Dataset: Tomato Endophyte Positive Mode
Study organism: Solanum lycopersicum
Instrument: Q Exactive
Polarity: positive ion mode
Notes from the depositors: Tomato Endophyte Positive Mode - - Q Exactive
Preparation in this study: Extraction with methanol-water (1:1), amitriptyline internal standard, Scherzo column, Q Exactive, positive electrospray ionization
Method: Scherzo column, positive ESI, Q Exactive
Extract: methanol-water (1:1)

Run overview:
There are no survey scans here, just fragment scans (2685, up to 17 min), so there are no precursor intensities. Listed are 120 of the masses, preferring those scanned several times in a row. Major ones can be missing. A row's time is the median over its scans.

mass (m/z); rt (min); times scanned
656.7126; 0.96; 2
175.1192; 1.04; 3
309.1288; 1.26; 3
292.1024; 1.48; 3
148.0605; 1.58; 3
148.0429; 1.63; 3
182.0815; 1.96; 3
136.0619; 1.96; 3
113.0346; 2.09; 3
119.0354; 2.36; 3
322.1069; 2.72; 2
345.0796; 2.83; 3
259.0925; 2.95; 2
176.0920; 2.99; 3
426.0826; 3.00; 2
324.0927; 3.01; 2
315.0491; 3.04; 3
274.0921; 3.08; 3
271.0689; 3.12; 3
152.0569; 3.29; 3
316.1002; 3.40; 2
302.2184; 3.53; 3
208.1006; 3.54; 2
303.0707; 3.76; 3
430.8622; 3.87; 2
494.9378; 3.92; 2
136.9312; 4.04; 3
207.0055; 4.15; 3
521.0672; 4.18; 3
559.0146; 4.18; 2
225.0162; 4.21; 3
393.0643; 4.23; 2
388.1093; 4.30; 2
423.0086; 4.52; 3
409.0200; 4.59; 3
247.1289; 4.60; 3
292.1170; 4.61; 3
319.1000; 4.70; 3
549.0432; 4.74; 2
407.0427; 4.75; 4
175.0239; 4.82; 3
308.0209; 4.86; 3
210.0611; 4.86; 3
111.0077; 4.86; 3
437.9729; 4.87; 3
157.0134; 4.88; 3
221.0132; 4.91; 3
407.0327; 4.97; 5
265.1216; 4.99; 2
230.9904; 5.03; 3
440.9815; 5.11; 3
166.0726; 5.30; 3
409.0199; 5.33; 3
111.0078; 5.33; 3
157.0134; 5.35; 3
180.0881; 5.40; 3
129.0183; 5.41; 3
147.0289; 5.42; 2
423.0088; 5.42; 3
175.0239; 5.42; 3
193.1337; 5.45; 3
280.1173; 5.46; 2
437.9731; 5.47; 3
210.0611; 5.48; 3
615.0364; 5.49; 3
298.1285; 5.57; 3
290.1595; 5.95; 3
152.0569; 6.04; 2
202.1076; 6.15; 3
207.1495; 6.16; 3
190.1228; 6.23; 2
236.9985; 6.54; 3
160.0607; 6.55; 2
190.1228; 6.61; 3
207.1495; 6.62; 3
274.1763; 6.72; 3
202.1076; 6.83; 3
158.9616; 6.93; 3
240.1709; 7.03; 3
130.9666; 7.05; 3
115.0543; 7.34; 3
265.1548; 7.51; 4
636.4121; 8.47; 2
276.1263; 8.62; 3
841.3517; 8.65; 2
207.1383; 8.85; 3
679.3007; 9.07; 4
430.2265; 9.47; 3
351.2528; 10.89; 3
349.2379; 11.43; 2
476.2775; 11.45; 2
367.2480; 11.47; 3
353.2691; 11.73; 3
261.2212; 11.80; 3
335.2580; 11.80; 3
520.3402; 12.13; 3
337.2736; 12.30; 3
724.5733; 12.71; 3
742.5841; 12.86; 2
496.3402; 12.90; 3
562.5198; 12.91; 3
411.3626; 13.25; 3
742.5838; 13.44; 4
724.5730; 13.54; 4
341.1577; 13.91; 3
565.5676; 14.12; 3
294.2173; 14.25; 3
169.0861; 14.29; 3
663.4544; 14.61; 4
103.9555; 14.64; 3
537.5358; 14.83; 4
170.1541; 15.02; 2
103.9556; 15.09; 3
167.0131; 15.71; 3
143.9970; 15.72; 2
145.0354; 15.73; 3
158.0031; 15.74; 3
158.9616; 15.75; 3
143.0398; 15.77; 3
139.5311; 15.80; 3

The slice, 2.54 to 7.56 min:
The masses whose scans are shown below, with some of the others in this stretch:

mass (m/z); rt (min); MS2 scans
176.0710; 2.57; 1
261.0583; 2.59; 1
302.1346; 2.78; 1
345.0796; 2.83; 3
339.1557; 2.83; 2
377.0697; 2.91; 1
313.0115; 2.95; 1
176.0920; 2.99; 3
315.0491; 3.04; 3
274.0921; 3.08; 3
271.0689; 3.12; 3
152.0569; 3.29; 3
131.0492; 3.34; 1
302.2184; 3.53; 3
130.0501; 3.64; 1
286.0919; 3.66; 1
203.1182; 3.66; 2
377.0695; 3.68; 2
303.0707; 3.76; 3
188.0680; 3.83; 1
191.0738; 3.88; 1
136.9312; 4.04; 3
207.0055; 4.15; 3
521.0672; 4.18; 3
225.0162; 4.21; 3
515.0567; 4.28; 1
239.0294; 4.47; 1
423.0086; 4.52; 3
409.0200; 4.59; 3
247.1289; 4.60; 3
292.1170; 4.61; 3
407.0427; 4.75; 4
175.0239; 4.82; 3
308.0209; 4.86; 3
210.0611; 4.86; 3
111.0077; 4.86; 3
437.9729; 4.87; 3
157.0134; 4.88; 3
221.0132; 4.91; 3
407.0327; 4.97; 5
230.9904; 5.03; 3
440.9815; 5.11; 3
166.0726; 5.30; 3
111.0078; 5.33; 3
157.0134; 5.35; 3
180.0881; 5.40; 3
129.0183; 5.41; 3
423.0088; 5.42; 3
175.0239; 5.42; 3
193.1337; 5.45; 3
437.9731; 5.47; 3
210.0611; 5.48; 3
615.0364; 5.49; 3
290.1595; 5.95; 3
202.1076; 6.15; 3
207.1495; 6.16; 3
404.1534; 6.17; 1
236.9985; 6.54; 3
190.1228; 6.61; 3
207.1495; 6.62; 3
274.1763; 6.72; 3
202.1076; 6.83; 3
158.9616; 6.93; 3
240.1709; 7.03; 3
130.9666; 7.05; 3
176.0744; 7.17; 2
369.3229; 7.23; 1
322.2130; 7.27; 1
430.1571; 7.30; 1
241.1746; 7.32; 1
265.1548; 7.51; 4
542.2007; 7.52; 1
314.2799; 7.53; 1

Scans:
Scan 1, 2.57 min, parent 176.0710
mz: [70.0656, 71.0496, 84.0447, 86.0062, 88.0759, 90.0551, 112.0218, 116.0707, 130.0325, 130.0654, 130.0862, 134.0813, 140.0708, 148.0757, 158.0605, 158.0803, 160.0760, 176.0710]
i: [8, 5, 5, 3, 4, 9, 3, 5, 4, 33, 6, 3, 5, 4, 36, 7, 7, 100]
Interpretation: Composition C10H10NO2+; not identified further.
Peak formulas, by exact mass:
m/z 71.0496 C4H7O+
m/z 84.0447 C4H6NO+ (C6H4O lost)
m/z 130.0654 C9H8N+ (CH2O2 lost)
m/z 148.0757 C9H10NO+ (CO lost)
m/z 158.0605 C10H8NO+ (H2O lost)
m/z 176.0710 C10H10NO2+ precursor

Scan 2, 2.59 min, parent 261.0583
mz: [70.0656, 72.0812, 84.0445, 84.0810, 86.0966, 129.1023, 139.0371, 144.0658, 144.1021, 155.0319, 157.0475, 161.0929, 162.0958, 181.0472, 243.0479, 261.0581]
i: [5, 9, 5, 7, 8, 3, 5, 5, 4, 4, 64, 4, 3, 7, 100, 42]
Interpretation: Likely formula C8H14O8 ([M+Na]+, ion C8H14NaO8+).
Structure candidates for C8H14O8 [M+Na]+, most likely first:
3-Deoxy-manno-oct-2-ulosonic acid, O=C(O)C1(O)CC(O)C(O)C(C(O)CO)O1 0.15
CC(O)C(O)C(O)C(O)C(O)C(=O)C(=O)O (in silico) 0.09
O=C(O)C1(O)CC(O)C(C(O)C(O)CO)O1 0.05
other 0.71
Peak formulas, by exact mass:
m/z 139.0371 C5H8NaO3+
m/z 155.0319 C5H8NaO4+
m/z 157.0475 C5H10NaO4+
m/z 181.0472 C7H10NaO4+ (CH4O4 lost)
m/z 243.0479 C8H12NaO7+ (H2O lost)
m/z 261.0581 C8H14NaO8+ precursor

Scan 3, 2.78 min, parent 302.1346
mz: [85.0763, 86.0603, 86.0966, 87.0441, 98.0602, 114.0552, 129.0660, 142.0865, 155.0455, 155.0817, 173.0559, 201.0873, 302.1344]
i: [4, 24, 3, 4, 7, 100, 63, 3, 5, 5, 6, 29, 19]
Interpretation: Formula C12H19N3O6 ([M+H]+), rings plus double bonds: 5. No structure assigned.
Peak formulas, by exact mass:
m/z 86.0603 C4H8NO+
m/z 98.0602 C5H8NO+
m/z 114.0552 C5H8NO2+
m/z 129.0660 C5H9N2O2+
m/z 155.0455 C6H7N2O3+
m/z 155.0817 C7H11N2O2+
m/z 173.0559 C6H9N2O4+
m/z 201.0873 C8H13N2O4+
m/z 302.1344 C12H20N3O6+ precursor

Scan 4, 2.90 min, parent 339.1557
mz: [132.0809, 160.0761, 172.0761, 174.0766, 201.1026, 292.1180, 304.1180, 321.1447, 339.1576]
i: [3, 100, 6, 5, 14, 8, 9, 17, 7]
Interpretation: Likely formula C16H22N2O6 ([M+H]+, ion C16H23N2O6+).
Structure candidates for C16H22N2O6 [M+H]+, most likely first:
Oc1ccc2[nH]cc(CCNCC3(O)OCC(O)C(O)C3O)c2c1 0.11
OCC1OC(O)C(NCCc2c[nH]c3ccc(O)cc23)C(O)C1O (in silico) 0.04
OCC1OC(NCCc2c[nH]c3ccc(O)cc23)C(O)C(O)C1O (in silico) 0.04
other 0.81
Peak formulas, by exact mass:
m/z 160.0761 C10H10NO+
m/z 172.0761 C11H10NO+
m/z 174.0766 C7H12NO4+
m/z 201.1026 C12H13N2O+
m/z 292.1180 C15H18NO5+ (CH5NO lost)
m/z 304.1180 C16H18NO5+ (H2O + NH3 lost)
m/z 321.1447 C16H21N2O5+ (H2O lost)
m/z 339.1576 C16H23N2O6+ precursor

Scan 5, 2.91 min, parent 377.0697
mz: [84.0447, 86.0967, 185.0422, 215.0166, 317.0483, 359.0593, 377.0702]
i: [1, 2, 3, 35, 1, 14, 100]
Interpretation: Likely formula C12H18O12 ([M+Na]+, ion C12H18NaO12+).
Structure candidates for C12H18O12 [M+Na]+, most likely first:
O=CC(O)C(O)C(O)C(O)COC(=O)CC(O)(CC(=O)O)C(=O)O 0.17
O=C(O)CC(O)(CC(=O)OCC1OC(O)C(O)C(O)C1O)C(=O)O (in silico) 0.05
O=C(O)CC(O)(CC(=O)O)C(=O)OCC1OC(O)C(O)C(O)C1O (in silico) 0.03
other 0.75
Peak formulas, by exact mass:
m/z 185.0422 C6H10NaO5+
m/z 215.0166 C6H8NaO7+
m/z 317.0483 C10H14NaO10+ (C2H4O2 lost)
m/z 359.0593 C12H16NaO11+ (H2O lost)
m/z 377.0702 C12H18NaO12+ precursor

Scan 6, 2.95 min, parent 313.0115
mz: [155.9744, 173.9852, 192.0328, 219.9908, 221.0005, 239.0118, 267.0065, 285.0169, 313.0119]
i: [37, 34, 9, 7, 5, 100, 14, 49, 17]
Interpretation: Losses from the precursor: CO to 285.0169, CH2O2 to 267.0065, C2H2O3 to 239.0118. Formula candidates: C11H9N2O7S+, score 0.25.

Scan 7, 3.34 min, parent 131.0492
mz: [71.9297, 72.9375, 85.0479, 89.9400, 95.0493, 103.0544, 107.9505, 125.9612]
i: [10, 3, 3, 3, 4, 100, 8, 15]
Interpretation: Composition C9H7O+; not identified further.
Structure candidates for C9H8O2 [M+H-H2O]+, most likely first:
Cinnamic acid, O=C(O)C=Cc1ccccc1 0.42
other 0.58
Peak formulas, by exact mass:
m/z 103.0544 C8H7+ (CO lost)

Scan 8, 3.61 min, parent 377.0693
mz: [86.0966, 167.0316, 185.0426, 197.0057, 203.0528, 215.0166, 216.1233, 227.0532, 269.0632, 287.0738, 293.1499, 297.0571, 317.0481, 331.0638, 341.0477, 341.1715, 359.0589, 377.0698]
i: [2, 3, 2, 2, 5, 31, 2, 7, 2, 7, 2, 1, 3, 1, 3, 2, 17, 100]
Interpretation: Likely formula C12H18O12 ([M+Na]+, ion C12H18NaO12+).
Structure candidates for C12H18O12 [M+Na]+, most likely first:
O=CC(O)C(O)C(O)C(O)COC(=O)CC(O)(CC(=O)O)C(=O)O 0.25
O=C(O)CC(O)(CC(=O)OCC1OC(O)C(O)C(O)C1O)C(=O)O (in silico) 0.07
other 0.68
Peak formulas, by exact mass:
m/z 167.0316 C6H8NaO4+
m/z 185.0426 C6H10NaO5+
m/z 197.0057 C6H6NaO6+
m/z 203.0528 C6H12NaO6+
m/z 215.0166 C6H8NaO7+
m/z 227.0532 C8H12NaO6+
m/z 269.0632 C10H14NaO7+
m/z 287.0738 C10H16NaO8+ (C2H2O4 lost)
m/z 297.0571 C11H14NaO8+ (CH4O4 lost)
m/z 317.0481 C10H14NaO10+ (C2H4O2 lost)
m/z 359.0589 C12H16NaO11+ (H2O lost)
m/z 377.0698 C12H18NaO12+ precursor

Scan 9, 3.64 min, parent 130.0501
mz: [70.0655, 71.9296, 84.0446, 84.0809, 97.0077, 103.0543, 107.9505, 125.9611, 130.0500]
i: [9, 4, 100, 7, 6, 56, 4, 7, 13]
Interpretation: Composition C5H8NO3+; not identified further. Class: Carboxylic acids and derivatives. May be an in-source fragment.
Peak formulas, by exact mass:
m/z 84.0446 C4H6NO+ (CH2O2 lost)
m/z 130.0500 C5H8NO3+ precursor

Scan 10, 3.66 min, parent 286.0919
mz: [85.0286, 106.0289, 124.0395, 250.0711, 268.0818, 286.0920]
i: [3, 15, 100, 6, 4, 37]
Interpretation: Composition C12H16NO7+; not identified further. Class: Pyridines and derivatives.
Structure candidates, most likely first:
Buchananine, O=C(OCC1OC(O)C(O)C(O)C1O)c1cccnc1 as [M+H]+ 0.25
O=CC(O)C(O)C(O)C(O)COC(=O)c1ccncc1 as [M+H]+ 0.06
O=CC(O)C(O)C(O)C(O)COC(=O)c1cccnc1 as [M+H]+ 0.05
N-Glucosylnicotinate, O=C(O)c1ccc[n+](C2OC(CO)C(O)C(O)C2O)c1 as [M]+ 0.03
other 0.61
Peak formulas, by exact mass:
m/z 106.0289 C6H4NO+
m/z 124.0395 C6H6NO2+
m/z 250.0711 C12H12NO5+ (2 H2O lost)
m/z 286.0920 C12H16NO7+ precursor

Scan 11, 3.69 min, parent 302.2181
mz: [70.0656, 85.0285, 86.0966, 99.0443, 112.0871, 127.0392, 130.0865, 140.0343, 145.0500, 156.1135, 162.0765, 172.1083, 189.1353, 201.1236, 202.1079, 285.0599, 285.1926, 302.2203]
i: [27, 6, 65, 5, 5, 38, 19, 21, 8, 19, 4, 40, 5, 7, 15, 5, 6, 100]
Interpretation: Likely formula C13H27N5O3 ([M+H]+, ion C13H28N5O3+).
Peak formulas, by exact mass:
m/z 70.0656 C4H8N+
m/z 85.0285 C4H5O2+
m/z 86.0966 C5H12N+
m/z 99.0443 C5H7O2+
m/z 112.0871 C5H10N3+
m/z 127.0392 C6H7O3+
m/z 130.0865 C6H12NO2+
m/z 140.0343 C6H6NO3+
m/z 156.1135 C7H14N3O+
m/z 172.1083 C7H14N3O2+
m/z 189.1353 C7H17N4O2+
m/z 201.1236 C9H17N2O3+
m/z 285.1926 C13H25N4O3+ (NH3 lost)
m/z 302.2203 C13H28N5O3+ precursor

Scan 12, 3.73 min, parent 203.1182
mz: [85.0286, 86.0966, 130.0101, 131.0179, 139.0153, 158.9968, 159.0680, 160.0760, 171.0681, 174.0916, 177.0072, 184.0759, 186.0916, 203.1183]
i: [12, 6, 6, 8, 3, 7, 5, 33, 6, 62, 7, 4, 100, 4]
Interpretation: Likely formula C12H14N2O ([M+H]+, ion C12H15N2O+).
Structure candidates for C12H14N2O [M+H]+, most likely first:
Tetrahydroharmol, CC1NCCc2c1[nH]c1cc(O)ccc21 0.20
1-methyl-2,3,4,9-tetrahydro-1H-pyrido[3,4-b]indol-6-ol, CC1NCCc2c1[nH]c1ccc(O)cc21 0.19
1,2,3,4,5,6-hexahydroazepino[4,5-b]indol-8-ol, Oc1ccc2c3c([nH]c2c1)CCNCC3 0.03
other 0.58
Peak formulas, by exact mass:
m/z 160.0760 C10H10NO+ (C2H5N lost)
m/z 174.0916 C11H12NO+ (CH3N lost)
m/z 186.0916 C12H12NO+ (NH3 lost)
m/z 203.1183 C12H15N2O+ precursor

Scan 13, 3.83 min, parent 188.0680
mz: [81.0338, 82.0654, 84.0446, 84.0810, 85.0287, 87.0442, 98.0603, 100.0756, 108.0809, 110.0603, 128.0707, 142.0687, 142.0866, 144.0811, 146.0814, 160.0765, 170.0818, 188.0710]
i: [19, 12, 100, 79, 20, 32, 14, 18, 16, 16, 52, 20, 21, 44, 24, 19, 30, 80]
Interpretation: Small ions: 110.0603 C6H8NO+, 108.0809 C7H10N+, 98.0603 C5H8NO+, 87.0442 C4H7O2+, 85.0287 C4H5O2+, 84.0810 C5H10N+, 84.0446 C4H6NO+, 82.0654 C5H8N+, 81.0338 C5H5O+.

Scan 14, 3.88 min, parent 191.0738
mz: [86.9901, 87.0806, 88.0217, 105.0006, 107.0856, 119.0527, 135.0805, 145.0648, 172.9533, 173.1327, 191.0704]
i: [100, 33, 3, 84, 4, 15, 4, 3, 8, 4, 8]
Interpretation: Tentative composition C8H15O3S+.
Peak formulas, by exact mass:
m/z 86.9901 C3H3OS+
m/z 87.0806 C5H11O+
m/z 105.0006 C3H5O2S+ (C5H10O lost)
m/z 107.0856 C8H11+
m/z 119.0527 C5H11OS+ (C3H4O2 lost)

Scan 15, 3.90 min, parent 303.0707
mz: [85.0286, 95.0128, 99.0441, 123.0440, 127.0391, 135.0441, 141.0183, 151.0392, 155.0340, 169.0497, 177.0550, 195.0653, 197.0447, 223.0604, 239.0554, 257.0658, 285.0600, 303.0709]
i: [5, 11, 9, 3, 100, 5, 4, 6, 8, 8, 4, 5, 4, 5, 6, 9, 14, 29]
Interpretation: Precursor ion composition C12H15O9+; no structure assigned.
Peak formulas, by exact mass:
m/z 85.0286 C4H5O2+
m/z 95.0128 C5H3O2+
m/z 99.0441 C5H7O2+
m/z 127.0391 C6H7O3+
m/z 135.0441 C8H7O2+
m/z 141.0183 C6H5O4+
m/z 151.0392 C8H7O3+
m/z 155.0340 C7H7O4+
m/z 169.0497 C8H9O4+
m/z 195.0653 C10H11O4+
m/z 197.0447 C9H9O5+
m/z 223.0604 C11H11O5+ (CH4O4 lost)
m/z 239.0554 C11H11O6+ (CH2O2 + H2O lost)
m/z 257.0658 C11H13O7+ (CH2O2 lost)
m/z 285.0600 C12H13O8+ (H2O lost)
m/z 303.0709 C12H15O9+ precursor

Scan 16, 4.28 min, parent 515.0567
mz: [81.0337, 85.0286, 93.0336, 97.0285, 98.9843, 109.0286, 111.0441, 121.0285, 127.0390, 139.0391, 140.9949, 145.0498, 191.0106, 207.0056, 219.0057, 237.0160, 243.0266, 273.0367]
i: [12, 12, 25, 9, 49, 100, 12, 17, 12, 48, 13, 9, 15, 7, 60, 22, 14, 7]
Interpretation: Tentative composition C13H25O17P2+. This ion alone may not settle the call.
Peak formulas, by exact mass:
m/z 81.0337 C5H5O+
m/z 85.0286 C4H5O2+
m/z 93.0336 C6H5O+
m/z 97.0285 C5H5O2+
m/z 98.9843 H4O4P+
m/z 109.0286 C6H5O2+
m/z 111.0441 C6H7O2+
m/z 121.0285 C7H5O2+
m/z 127.0390 C6H7O3+
m/z 139.0391 C7H7O3+
m/z 140.9949 C2H6O5P+
m/z 145.0498 C6H9O4+
m/z 191.0106 C6H8O5P+
m/z 207.0056 C6H8O6P+
m/z 219.0057 C7H8O6P+
m/z 237.0160 C7H10O7P+
m/z 243.0266 C6H12O8P+
m/z 273.0367 C7H14O9P+

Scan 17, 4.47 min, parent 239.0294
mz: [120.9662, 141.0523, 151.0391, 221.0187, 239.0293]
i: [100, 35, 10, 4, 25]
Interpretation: Likely formula C5H13O7P ([M+Na]+, ion C5H13NaO7P+). Some main peaks are unassigned, so the spectrum may be mixed.

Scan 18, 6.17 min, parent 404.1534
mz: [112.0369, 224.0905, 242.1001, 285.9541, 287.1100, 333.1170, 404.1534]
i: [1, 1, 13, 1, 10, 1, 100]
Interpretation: Likely formula C15H27NO10 ([M+Na]+, ion C15H27NNaO10+).
Structure candidates for C15H27NO10 [M+Na]+, most likely first:
CC(C)(COC1OC(CO)C(O)C(O)C1O)C(O)C(=O)NCCC(=O)O 0.19
other 0.81
Peak formulas, by exact mass:
m/z 112.0369 C3H7NNaO2+
m/z 224.0905 C9H15NNaO4+
m/z 242.1001 C9H17NNaO5+
m/z 287.1100 C11H20NaO7+
m/z 404.1534 C15H27NNaO10+ precursor

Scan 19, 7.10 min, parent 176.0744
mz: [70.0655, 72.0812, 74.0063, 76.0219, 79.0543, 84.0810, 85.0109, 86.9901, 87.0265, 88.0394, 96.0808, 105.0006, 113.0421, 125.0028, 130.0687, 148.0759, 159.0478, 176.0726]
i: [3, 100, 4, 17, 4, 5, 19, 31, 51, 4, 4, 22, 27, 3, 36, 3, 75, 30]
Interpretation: Likely formula C7H13NO2S ([M+H]+, ion C7H14NO2S+). Class: Carboxylic acids and derivatives.
Structure candidates for C7H13NO2S [M+H]+, most likely first:
2-propyl-1,3-thiazolidine-4-carboxylic acid, CCCC1NC(C(=O)O)CS1 0.42
2-propan-2-yl-1,3-thiazolidine-4-carboxylic acid, CC(C)C1NC(C(=O)O)CS1 0.15
other 0.43
Peak formulas, by exact mass:
m/z 72.0812 C4H10N+
m/z 76.0219 C2H6NS+
m/z 84.0810 C5H10N+ (C2H4O2S lost)
m/z 85.0109 C4H5S+ (C3H9NO2 lost)
m/z 86.9901 C3H3OS+ (C4H11NO lost)
m/z 87.0265 C4H7S+ (C3H7NO2 lost)
m/z 105.0006 C3H5O2S+ (C4H9N lost)
m/z 113.0421 C6H9S+ (CH5NO2 lost)
m/z 130.0687 C6H12NS+ (CH2O2 lost)
m/z 159.0478 C7H11O2S+ (NH3 lost)
m/z 176.0726 C7H14NO2S+ precursor

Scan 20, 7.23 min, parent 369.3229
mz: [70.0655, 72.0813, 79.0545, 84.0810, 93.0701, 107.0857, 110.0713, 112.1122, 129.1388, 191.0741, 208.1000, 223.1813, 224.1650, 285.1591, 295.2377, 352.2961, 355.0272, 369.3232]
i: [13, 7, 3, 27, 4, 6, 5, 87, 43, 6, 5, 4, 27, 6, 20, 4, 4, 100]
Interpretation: Likely formula C20H40N4O2 ([M+H]+, ion C20H41N4O2+).
Peak formulas, by exact mass:
m/z 70.0655 C4H8N+
m/z 72.0813 C4H10N+
m/z 79.0545 C6H7+
m/z 84.0810 C5H10N+
m/z 93.0701 C7H9+
m/z 107.0857 C8H11+
m/z 110.0713 C5H8N3+
m/z 112.1122 C7H14N+
m/z 129.1388 C7H17N2+
m/z 223.1813 C13H23N2O+
m/z 224.1650 C13H22NO2+
m/z 295.2377 C17H31N2O2+ (C3H10N2 lost)
m/z 352.2961 C20H38N3O2+ (NH3 lost)
m/z 369.3232 C20H41N4O2+ precursor

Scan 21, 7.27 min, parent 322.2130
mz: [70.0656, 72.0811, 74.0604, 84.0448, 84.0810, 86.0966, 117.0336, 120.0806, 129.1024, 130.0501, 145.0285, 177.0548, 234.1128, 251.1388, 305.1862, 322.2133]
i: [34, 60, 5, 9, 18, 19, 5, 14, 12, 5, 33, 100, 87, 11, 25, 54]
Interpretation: Likely formula C17H27N3O3 ([M+H]+, ion C17H28N3O3+).
Structure candidates for C17H27N3O3 [M+H]+, most likely first:
COc1cc(C=CC(=O)NCCCNCCCCN)ccc1O (in silico) 0.18
COc1cc(C=CC(=O)NCCCCNCCCN)ccc1O 0.16
other 0.66
Peak formulas, by exact mass:
m/z 70.0656 C4H8N+
m/z 72.0811 C4H10N+
m/z 74.0604 C3H8NO+
m/z 84.0448 C4H6NO+
m/z 84.0810 C5H10N+
m/z 86.0966 C5H12N+
m/z 117.0336 C8H5O+
m/z 120.0806 C8H10N+
m/z 129.1024 C6H13N2O+
m/z 130.0501 C5H8NO3+
m/z 145.0285 C9H5O2+
m/z 177.0548 C10H9O3+
m/z 234.1128 C13H16NO3+ (C4H12N2 lost)
m/z 251.1388 C13H19N2O3+ (C4H9N lost)
m/z 305.1862 C17H25N2O3+ (NH3 lost)
m/z 322.2133 C17H28N3O3+ precursor

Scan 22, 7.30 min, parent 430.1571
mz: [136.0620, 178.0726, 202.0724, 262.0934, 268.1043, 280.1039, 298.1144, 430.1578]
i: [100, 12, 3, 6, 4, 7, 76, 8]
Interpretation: Likely formula C16H23N5O9 ([M+H]+, ion C16H24N5O9+).
Structure candidates for C16H23N5O9 [M+H]+, most likely first:
OCC1OC(Nc2ncnc3c2ncn3C2OC(CO)C(O)C2O)C(O)C(O)C1O (in silico) 0.10
N=C1N=CN=C2N(C3OC(CO)C(O)C3O)C=NC12C1OC(CO)C(O)C(O)C1O 0.07
O=C(CNc1ncnc2c1ncn2C1OC(CO)C(O)C1O)C(O)C(O)C(O)CO (in silico) 0.03
other 0.80
Peak formulas, by exact mass:
m/z 136.0620 C5H6N5+
m/z 178.0726 C7H8N5O+
m/z 298.1144 C11H16N5O5+
m/z 430.1578 C16H24N5O9+ precursor

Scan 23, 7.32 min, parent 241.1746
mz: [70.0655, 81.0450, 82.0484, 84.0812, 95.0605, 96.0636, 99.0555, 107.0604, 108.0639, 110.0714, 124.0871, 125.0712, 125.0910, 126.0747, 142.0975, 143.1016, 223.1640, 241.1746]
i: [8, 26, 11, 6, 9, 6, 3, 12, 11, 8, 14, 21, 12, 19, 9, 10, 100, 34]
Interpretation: Composition C12H22N3O2+; not identified further. The selected precursor is its M+1 isotope peak.

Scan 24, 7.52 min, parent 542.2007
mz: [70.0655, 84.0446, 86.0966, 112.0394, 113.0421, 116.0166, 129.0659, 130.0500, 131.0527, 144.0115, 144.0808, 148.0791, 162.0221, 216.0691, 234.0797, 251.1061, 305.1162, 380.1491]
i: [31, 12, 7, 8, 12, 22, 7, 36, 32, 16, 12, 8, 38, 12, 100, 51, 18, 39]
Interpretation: Likely formula C20H35N3O12S ([M+H]+, ion C20H36N3O12S+). Class: Carboxylic acids and derivatives.
Peak formulas, by exact mass:
m/z 70.0655 C4H8N+
m/z 84.0446 C4H6NO+
m/z 86.0966 C5H12N+
m/z 112.0394 C5H6NO2+
m/z 113.0421 C6H9S+
m/z 116.0166 C4H6NOS+
m/z 129.0659 C5H9N2O2+
m/z 130.0500 C5H8NO3+
m/z 131.0527 C6H11OS+
m/z 144.0115 C5H6NO2S+
m/z 144.0808 C10H10N+
m/z 148.0791 C6H14NOS+
m/z 162.0221 C5H8NO3S+
m/z 216.0691 C9H14NO3S+
m/z 234.0797 C9H16NO4S+
m/z 305.1162 C12H21N2O5S+
m/z 380.1491 C14H26N3O7S+

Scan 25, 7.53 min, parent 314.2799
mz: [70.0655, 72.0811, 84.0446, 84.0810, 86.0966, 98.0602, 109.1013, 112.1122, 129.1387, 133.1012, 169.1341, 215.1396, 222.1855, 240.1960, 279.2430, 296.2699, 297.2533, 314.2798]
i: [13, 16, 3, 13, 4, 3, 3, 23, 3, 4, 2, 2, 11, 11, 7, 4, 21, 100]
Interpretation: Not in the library, but it fragments like 3-hydroxydecanoyl spermidine (CCCCCCCC(O)CC(=O)NCCCCNCCCN) offset by -2.0157 = -H2. Ion C17H36N3O2+, neutral C17H35N3O2. Treat the relationship as a lead only.
Peak formulas, by exact mass:
m/z 70.0655 C4H8N+
m/z 72.0811 C4H10N+
m/z 84.0810 C5H10N+
m/z 98.0602 C5H8NO+
m/z 112.1122 C7H14N+
m/z 129.1387 C7H17N2+
m/z 133.1012 C10H13+
m/z 169.1341 C9H17N2O+
m/z 222.1855 C14H24NO+
m/z 240.1960 C14H26NO2+ (C3H10N2 lost)
m/z 279.2430 C17H31N2O+ (H2O + NH3 lost)
m/z 296.2699 C17H34N3O+ (H2O lost)
m/z 297.2533 C17H33N2O2+ (NH3 lost)
m/z 314.2798 C17H36N3O2+ precursor

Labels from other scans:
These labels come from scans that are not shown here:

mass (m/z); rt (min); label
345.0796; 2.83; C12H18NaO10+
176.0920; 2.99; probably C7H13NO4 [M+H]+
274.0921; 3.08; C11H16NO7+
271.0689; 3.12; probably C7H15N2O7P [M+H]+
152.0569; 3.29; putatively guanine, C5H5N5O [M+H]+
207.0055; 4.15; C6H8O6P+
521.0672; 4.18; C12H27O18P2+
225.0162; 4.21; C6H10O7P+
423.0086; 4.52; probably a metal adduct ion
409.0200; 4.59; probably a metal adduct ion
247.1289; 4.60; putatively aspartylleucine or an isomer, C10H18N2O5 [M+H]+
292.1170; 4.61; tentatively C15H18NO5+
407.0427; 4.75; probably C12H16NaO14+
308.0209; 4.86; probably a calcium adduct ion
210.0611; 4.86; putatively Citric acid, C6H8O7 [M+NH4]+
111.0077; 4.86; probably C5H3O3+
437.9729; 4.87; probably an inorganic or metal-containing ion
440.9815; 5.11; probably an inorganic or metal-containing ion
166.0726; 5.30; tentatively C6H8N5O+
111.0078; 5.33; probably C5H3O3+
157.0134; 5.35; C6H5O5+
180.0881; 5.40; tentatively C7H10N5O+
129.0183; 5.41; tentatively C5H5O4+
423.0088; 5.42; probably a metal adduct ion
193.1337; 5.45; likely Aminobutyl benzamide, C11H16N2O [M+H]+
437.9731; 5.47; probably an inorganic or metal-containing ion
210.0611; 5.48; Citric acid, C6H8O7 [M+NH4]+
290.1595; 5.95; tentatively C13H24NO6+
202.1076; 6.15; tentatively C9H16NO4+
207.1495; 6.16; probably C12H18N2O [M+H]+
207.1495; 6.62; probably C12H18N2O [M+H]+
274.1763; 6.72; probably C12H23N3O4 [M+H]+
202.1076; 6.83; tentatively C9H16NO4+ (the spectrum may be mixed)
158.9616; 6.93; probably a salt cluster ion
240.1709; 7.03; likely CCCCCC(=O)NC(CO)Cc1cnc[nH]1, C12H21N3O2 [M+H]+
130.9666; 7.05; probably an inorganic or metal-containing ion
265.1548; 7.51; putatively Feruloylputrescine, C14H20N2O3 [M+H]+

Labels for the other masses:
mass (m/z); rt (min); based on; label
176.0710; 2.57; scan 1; C10H10NO2+
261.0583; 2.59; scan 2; probably C8H14O8 [M+Na]+
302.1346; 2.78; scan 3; probably C12H19N3O6 [M+H]+
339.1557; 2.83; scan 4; probably C16H22N2O6 [M+H]+
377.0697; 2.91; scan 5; probably C12H18O12 [M+Na]+
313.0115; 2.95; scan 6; not assigned
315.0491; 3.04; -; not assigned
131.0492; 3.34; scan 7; C9H7O+
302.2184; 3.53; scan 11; probably C13H27N5O3 [M+H]+
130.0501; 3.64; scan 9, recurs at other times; C5H8NO3+ (perhaps background, or a peak's tail)
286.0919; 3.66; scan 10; C12H16NO7+
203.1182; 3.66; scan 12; probably C12H14N2O [M+H]+
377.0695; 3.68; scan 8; probably C12H18O12 [M+Na]+
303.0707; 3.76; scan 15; C12H15O9+
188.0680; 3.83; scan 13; not assigned
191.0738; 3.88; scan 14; tentatively C8H15O3S+
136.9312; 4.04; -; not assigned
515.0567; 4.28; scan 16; tentatively C13H25O17P2+
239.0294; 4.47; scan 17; probably C5H13O7P [M+Na]+ (the spectrum may be mixed)
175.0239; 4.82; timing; probably [M+H-H2O]+ of the molecule that gives 210.0611 (putatively Citric acid)
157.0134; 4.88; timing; probably [M+H-2H2O]+ of the molecule that gives 210.0611 (putatively Citric acid)
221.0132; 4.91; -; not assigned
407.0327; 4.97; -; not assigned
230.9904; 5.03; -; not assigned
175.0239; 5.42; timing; probably [M+H-H2O]+ of the molecule that gives 210.0611 (Citric acid)
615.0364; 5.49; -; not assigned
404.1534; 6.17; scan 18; probably C15H27NO10 [M+Na]+
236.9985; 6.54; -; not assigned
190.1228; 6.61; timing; probably [M+H-NH3]+ of the molecule that gives 207.1495 (C12H18N2O)
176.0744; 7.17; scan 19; probably C7H13NO2S [M+H]+
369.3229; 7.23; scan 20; probably C20H40N4O2 [M+H]+
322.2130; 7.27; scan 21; probably C17H27N3O3 [M+H]+
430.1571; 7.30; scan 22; probably C16H23N5O9 [M+H]+
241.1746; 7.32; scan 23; perhaps an isotope peak of C12H22N3O2+
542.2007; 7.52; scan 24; probably C20H35N3O12S [M+H]+
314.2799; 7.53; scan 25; C17H36N3O2+

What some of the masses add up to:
- At 4.86 min, 3 masses probably come from one molecule, putatively Citric acid (C6H8O7): 210.0611 [M+NH4]+, 175.0239 [M+H-H2O]+ and 157.0134 [M+H-2H2O]+.
- At 5.48 min, 2 masses probably come from one molecule, Citric acid (C6H8O7): 210.0611 [M+NH4]+ and 175.0239 [M+H-H2O]+.
- At 6.62 min, 2 masses probably come from one molecule, C12H18N2O: 207.1495 [M+H]+ and 190.1228 [M+H-NH3]+.